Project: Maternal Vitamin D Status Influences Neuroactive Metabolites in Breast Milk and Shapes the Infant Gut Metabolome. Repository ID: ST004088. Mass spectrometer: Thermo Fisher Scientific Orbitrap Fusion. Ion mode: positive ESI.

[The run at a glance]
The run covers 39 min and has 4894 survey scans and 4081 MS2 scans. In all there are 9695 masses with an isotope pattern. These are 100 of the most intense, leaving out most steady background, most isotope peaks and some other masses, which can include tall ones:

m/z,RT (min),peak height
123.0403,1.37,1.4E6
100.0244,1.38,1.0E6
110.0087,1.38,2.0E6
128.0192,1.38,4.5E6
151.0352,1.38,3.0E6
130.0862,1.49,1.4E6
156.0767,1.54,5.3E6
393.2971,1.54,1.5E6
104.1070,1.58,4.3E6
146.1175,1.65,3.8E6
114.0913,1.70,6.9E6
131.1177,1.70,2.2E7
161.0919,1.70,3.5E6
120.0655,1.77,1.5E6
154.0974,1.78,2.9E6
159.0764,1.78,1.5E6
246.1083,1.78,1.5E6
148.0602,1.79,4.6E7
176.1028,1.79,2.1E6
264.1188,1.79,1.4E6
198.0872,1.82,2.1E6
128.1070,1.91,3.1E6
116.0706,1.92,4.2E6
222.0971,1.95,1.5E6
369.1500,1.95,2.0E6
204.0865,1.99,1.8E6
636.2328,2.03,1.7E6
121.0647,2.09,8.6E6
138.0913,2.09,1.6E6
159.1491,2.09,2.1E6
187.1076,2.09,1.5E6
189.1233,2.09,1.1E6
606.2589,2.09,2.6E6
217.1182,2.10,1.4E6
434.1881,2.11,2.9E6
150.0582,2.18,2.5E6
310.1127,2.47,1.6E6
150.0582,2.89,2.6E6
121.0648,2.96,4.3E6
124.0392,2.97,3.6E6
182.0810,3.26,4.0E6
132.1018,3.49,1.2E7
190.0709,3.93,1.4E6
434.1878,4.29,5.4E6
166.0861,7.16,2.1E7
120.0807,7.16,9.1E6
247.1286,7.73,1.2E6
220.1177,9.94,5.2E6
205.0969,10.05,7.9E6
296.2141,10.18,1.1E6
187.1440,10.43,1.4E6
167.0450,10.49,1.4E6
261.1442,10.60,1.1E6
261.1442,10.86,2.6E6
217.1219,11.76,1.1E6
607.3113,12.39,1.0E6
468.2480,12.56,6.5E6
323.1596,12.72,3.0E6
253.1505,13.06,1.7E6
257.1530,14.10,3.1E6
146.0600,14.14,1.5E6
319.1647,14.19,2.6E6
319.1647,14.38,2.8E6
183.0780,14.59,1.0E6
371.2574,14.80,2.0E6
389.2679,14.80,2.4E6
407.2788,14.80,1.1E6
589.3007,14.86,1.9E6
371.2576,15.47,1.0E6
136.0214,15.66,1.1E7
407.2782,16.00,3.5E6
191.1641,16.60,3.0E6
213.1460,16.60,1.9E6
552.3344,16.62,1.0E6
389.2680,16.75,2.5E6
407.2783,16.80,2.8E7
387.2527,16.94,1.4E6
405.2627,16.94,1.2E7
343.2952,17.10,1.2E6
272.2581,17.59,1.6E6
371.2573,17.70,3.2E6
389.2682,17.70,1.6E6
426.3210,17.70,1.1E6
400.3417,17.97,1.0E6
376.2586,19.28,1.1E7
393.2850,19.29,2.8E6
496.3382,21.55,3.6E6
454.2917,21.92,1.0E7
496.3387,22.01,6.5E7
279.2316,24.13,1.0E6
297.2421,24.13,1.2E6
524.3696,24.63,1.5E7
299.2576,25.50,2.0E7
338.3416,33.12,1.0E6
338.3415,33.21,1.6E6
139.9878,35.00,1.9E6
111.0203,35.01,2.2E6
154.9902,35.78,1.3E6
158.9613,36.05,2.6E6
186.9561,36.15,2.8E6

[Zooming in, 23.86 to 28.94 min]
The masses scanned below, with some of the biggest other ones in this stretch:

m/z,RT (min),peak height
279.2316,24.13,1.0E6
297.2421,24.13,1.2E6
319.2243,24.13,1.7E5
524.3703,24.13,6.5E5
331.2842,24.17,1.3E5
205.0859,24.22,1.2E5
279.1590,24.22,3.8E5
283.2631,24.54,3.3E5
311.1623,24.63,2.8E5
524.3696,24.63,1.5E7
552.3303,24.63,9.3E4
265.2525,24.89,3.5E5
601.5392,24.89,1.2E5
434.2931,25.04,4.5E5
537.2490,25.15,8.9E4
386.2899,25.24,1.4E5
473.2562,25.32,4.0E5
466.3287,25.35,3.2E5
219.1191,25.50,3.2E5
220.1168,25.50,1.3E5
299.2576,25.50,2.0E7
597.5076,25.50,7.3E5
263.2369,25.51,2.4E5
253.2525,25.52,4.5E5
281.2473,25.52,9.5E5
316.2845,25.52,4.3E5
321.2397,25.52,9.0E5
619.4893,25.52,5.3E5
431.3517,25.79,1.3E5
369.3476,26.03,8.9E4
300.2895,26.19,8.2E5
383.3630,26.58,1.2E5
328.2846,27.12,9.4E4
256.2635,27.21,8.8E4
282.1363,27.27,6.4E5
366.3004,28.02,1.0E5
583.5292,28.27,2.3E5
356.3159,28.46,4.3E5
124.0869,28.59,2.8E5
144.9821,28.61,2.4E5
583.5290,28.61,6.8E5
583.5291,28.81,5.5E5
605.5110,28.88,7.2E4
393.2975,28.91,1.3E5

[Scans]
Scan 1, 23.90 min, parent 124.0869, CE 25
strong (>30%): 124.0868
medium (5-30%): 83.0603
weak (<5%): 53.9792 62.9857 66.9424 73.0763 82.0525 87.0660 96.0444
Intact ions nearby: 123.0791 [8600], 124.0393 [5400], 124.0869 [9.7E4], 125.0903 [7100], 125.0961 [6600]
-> Ion formula C6H10N3+; adduct and structure open.

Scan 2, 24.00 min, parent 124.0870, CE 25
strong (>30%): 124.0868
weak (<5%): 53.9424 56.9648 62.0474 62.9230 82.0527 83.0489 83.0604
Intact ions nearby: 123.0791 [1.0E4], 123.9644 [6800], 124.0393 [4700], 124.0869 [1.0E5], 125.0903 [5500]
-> Ion formula C6H10N3+; adduct and structure open.

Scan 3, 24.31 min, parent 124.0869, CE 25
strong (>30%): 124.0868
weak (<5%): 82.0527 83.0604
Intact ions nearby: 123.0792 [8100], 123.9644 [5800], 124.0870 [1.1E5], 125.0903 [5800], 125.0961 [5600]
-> Ion formula C6H10N3+; adduct and structure open. A better scan would help confirm this. (p = 0.97).
Assigned peaks:
83.0604 C4H7N2+ (loss of C2H3N)
124.0868 C6H10N3+ (precursor)

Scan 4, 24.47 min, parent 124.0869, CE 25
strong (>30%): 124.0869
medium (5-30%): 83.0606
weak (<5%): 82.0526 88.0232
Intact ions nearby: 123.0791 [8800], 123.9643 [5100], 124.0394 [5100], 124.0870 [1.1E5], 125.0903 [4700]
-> Ion formula C6H10N3+; adduct and structure open. (p = 1.00).
Assigned peaks:
83.0606 C4H7N2+ (loss of C2H3N)
124.0869 C6H10N3+ (precursor)

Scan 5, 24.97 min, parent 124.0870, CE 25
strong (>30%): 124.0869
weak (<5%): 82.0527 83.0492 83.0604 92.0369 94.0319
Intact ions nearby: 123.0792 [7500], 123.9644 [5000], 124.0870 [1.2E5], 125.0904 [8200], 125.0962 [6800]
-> Ion formula C6H10N3+; adduct and structure open. (p = 1.00).
Assigned peaks:
83.0604 C4H7N2+ (loss of C2H3N)
92.0369 C5H4N2+•
124.0869 C6H10N3+ (precursor)

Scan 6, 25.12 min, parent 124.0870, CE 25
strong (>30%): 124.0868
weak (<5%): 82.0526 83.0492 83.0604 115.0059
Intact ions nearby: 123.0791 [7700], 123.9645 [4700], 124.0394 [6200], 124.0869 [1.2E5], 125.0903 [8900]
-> Ion formula C6H10N3+; adduct and structure open. (p = 1.00).
Assigned peaks:
83.0604 C4H7N2+ (loss of C2H3N)
124.0868 C6H10N3+ (precursor)

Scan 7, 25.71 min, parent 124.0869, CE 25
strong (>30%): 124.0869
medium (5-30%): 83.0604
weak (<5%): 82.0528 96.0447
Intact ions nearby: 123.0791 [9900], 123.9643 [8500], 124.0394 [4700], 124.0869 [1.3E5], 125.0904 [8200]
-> Ion formula C6H10N3+; adduct and structure open. (p = 1.00).
Assigned peaks:
83.0604 C4H7N2+ (loss of C2H3N)
124.0869 C6H10N3+ (precursor)

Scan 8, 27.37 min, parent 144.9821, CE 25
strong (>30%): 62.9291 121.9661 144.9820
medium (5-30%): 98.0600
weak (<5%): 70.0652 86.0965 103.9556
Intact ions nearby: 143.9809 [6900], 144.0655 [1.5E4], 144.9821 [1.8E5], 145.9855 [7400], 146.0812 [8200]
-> Likely inorganic or metal-containing ion. (p = 0.80)

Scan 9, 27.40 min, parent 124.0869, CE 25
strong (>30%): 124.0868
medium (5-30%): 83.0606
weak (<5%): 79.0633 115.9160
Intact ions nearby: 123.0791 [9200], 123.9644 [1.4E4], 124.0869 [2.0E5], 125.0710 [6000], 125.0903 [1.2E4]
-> Ion formula C6H10N3+; adduct and structure open. (p = 0.97).
Assigned peaks:
83.0606 C4H7N2+ (loss of C2H3N)
124.0868 C6H10N3+ (precursor)

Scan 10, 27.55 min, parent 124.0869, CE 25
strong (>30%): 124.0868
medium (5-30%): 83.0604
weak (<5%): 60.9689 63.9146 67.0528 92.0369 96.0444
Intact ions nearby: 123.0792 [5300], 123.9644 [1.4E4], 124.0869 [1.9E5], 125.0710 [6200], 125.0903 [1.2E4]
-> Ion formula C6H10N3+; adduct and structure open. (p = 0.91).
Assigned peaks:
83.0604 C4H7N2+ (loss of C2H3N)
92.0369 C5H4N2+•
124.0868 C6H10N3+ (precursor)

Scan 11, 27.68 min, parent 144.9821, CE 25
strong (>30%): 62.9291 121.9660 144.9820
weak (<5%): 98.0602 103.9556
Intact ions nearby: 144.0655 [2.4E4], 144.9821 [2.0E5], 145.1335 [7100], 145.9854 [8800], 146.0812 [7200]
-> Likely inorganic or metal-containing ion. (p = 0.80)

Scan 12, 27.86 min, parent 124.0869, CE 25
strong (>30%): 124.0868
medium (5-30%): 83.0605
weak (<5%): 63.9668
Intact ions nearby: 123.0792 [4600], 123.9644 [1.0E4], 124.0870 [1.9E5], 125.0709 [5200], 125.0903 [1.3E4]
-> Ion formula C6H10N3+; adduct and structure open. A better scan would help confirm this. (p = 0.92).
Assigned peaks:
83.0605 C4H7N2+ (loss of C2H3N)
124.0868 C6H10N3+ (precursor)

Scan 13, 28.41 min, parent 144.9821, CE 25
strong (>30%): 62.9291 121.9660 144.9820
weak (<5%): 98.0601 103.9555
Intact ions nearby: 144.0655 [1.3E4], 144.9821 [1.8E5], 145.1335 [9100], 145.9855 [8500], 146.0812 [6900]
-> Likely inorganic or metal-containing ion. (p = 0.80)

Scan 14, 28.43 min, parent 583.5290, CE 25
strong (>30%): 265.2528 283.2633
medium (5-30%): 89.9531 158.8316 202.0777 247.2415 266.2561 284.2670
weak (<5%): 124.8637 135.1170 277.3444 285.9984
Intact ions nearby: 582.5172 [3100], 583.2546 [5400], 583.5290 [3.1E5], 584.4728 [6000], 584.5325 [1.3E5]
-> Best ion formula, uncertain: C36H71O5+. (p = 0.84). Likely class: Fatty Acyls.
Assigned peaks:
135.1170 C10H15+
247.2415 C18H31+
265.2528 C18H33O+
283.2633 C18H35O2+

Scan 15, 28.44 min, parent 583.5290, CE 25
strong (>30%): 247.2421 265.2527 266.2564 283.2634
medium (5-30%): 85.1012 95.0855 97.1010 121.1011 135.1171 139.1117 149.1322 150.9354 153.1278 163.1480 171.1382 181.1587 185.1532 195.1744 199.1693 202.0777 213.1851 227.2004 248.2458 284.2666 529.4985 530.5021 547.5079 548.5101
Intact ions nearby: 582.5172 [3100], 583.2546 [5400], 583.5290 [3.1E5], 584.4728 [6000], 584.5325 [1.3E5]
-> Ion formula C36H71O5+; adduct and structure open. (p = 0.99). Likely class: Fatty Acyls.
Assigned peaks:
85.1012 C6H13+
95.0855 C7H11+
97.1010 C7H13+
121.1011 C9H13+
135.1171 C10H15+
139.1117 C9H15O+
149.1322 C11H17+
153.1278 C10H17O+
163.1480 C12H19+
171.1382 C10H19O2+
181.1587 C12H21O+
185.1532 C11H21O2+
195.1744 C13H23O+
199.1693 C12H23O2+
213.1851 C13H25O2+
227.2004 C14H27O2+
247.2421 C18H31+
265.2527 C18H33O+
283.2634 C18H35O2+
529.4985 C36H65O2+ (loss of 3 H2O)
547.5079 C36H67O3+ (loss of 2 H2O)

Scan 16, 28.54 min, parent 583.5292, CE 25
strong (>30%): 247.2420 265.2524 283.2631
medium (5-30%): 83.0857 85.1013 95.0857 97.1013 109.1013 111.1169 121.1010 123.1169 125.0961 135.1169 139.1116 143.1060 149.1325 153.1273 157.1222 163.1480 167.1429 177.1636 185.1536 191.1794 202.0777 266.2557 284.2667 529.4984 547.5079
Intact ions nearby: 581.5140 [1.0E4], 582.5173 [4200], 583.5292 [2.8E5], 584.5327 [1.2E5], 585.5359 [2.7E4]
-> Likely formula C36H70O5 ([M+H]+, ion C36H71O5+). (p = 0.92).
Possible structures for C36H70O5 [M+H]+ (probability):
12-(12-hydroxyoctadecanoyloxy)octadecanoic acid, CCCCCCC(O)CCCCCCCCCCC(=O)OC(CCCCCC)CCCCCCCCCCC(=O)O, p=15%
12-(7-hydroxyoctadecanoyloxy)octadecanoic acid, CCCCCCCCCCCC(O)CCCCCC(=O)OC(CCCCCC)CCCCCCCCCCC(=O)O, p=8%
8-hydroxyoctadecanoyl 8-hydroxyoctadecanoate, CCCCCCCCCCC(O)CCCCCCC(=O)OC(=O)CCCCCCC(O)CCCCCCCCCC, p=5%
not listed, p=72%
Assigned peaks:
83.0857 C6H11+
85.1013 C6H13+
95.0857 C7H11+
97.1013 C7H13+
109.1013 C8H13+
111.1169 C8H15+
121.1010 C9H13+
123.1169 C9H15+
125.0961 C8H13O+
135.1169 C10H15+
139.1116 C9H15O+
143.1060 C8H15O2+
149.1325 C11H17+
153.1273 C10H17O+
157.1222 C9H17O2+
163.1480 C12H19+
167.1429 C11H19O+
177.1636 C13H21+
185.1536 C11H21O2+
191.1794 C14H23+
247.2420 C18H31+
265.2524 C18H33O+
283.2631 C18H35O2+
529.4984 C36H65O2+ (loss of 3 H2O)
547.5079 C36H67O3+ (loss of 2 H2O)

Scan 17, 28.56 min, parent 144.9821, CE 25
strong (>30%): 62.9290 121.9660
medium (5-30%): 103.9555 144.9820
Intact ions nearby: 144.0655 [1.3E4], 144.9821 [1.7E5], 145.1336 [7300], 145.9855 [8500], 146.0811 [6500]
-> Likely inorganic or metal-containing ion. (p = 0.80)

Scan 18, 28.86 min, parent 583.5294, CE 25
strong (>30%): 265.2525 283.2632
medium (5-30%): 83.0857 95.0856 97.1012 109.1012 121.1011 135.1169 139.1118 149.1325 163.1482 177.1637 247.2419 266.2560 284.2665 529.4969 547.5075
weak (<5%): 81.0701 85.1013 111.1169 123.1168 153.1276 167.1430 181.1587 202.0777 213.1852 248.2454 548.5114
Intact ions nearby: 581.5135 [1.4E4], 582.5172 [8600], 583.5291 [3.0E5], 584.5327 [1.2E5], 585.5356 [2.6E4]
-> Ion formula C36H71O5+; adduct and structure open. (p = 0.99). Likely class: Fatty Acyls.
Assigned peaks:
81.0701 C6H9+
83.0857 C6H11+
85.1013 C6H13+
95.0856 C7H11+
97.1012 C7H13+
109.1012 C8H13+
111.1169 C8H15+
121.1011 C9H13+
123.1168 C9H15+
135.1169 C10H15+
139.1118 C9H15O+
149.1325 C11H17+
153.1276 C10H17O+
163.1482 C12H19+
167.1430 C11H19O+
177.1637 C13H21+
247.2419 C18H31+
265.2525 C18H33O+
283.2632 C18H35O2+
529.4969 C36H65O2+ (loss of 3 H2O)
547.5075 C36H67O3+ (loss of 2 H2O)

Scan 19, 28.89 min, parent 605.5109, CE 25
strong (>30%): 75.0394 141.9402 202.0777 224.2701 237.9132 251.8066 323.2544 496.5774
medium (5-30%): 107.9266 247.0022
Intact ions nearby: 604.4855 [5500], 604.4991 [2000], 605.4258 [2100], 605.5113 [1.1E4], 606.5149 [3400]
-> Ion formula C36H70NaO5+; adduct and structure open. This ion alone may not settle the call. Much of the strong signal is not assigned to this ion.

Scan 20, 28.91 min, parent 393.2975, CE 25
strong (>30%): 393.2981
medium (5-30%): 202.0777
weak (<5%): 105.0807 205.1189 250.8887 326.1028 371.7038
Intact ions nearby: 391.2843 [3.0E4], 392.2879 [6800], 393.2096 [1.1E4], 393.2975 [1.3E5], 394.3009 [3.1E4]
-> Ion formula C22H42NaO4+; adduct and structure open. A better scan would help confirm this.

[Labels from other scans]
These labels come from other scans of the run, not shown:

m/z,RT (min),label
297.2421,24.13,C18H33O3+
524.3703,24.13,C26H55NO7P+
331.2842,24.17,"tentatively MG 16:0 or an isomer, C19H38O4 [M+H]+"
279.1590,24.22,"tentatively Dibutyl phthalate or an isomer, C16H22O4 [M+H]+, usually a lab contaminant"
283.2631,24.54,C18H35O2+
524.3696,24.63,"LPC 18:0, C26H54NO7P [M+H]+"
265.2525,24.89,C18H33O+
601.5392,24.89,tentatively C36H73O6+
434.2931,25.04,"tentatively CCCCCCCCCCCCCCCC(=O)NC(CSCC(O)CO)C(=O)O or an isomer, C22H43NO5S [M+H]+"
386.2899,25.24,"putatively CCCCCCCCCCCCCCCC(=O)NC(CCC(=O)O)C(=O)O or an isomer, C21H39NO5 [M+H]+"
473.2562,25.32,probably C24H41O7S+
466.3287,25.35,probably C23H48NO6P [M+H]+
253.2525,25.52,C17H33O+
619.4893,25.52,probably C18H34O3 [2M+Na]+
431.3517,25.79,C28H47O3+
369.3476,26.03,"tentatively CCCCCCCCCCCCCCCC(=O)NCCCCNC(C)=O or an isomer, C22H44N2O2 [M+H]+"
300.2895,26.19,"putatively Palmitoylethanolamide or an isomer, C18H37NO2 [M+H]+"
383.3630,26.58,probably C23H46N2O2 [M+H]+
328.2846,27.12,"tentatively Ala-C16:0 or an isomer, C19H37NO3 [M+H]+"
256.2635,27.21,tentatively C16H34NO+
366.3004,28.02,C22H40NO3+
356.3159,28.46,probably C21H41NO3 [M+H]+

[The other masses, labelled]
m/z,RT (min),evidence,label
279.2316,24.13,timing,probably [M+H-H2O]+ of the molecule that gives 297.2421 (C18H32O3)
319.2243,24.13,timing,probably [M+Na]+ of the molecule that gives 297.2421 (C18H32O3)
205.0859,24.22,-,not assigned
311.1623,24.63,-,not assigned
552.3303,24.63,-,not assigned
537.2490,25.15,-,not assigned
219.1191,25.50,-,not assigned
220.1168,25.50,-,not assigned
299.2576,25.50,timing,probably [M+H]+ of the molecule that gives 619.4893 (C18H34O3)
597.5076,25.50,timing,probably [2M+H]+ of the molecule that gives 619.4893 (C18H34O3)
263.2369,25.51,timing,probably [M+H-2H2O]+ of the molecule that gives 619.4893 (C18H34O3)
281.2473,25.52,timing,probably [M+H-H2O]+ of the molecule that gives 619.4893 (C18H34O3)
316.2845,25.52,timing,probably [M+NH4]+ of the molecule that gives 619.4893 (C18H34O3)
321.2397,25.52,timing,probably [M+Na]+ of the molecule that gives 619.4893 (C18H34O3)
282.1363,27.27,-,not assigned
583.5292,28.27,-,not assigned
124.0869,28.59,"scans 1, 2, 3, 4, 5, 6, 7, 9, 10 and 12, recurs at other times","probably C6H10N3+ (perhaps background, or a peak's tail)"
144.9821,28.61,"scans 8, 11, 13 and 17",probably an inorganic or metal-containing ion
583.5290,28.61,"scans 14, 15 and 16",probably C36H70O5 [M+H]+
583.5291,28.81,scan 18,C36H71O5+
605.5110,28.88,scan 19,probably C36H70NaO5+ (the spectrum may be mixed)
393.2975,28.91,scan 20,probably C22H42NaO4+

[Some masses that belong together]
- At 24.13 min, 3 masses probably come from one molecule, C18H32O3: 297.2421 [M+H]+, 319.2243 [M+Na]+ and 279.2316 [M+H-H2O]+.
- At 25.52 min, 7 masses probably come from one molecule, C18H34O3: 619.4893 [2M+Na]+, 299.2576 [M+H]+, 321.2397 [M+Na]+, 316.2845 [M+NH4]+, 281.2473 [M+H-H2O]+, 263.2369 [M+H-2H2O]+ and 597.5076 [2M+H]+.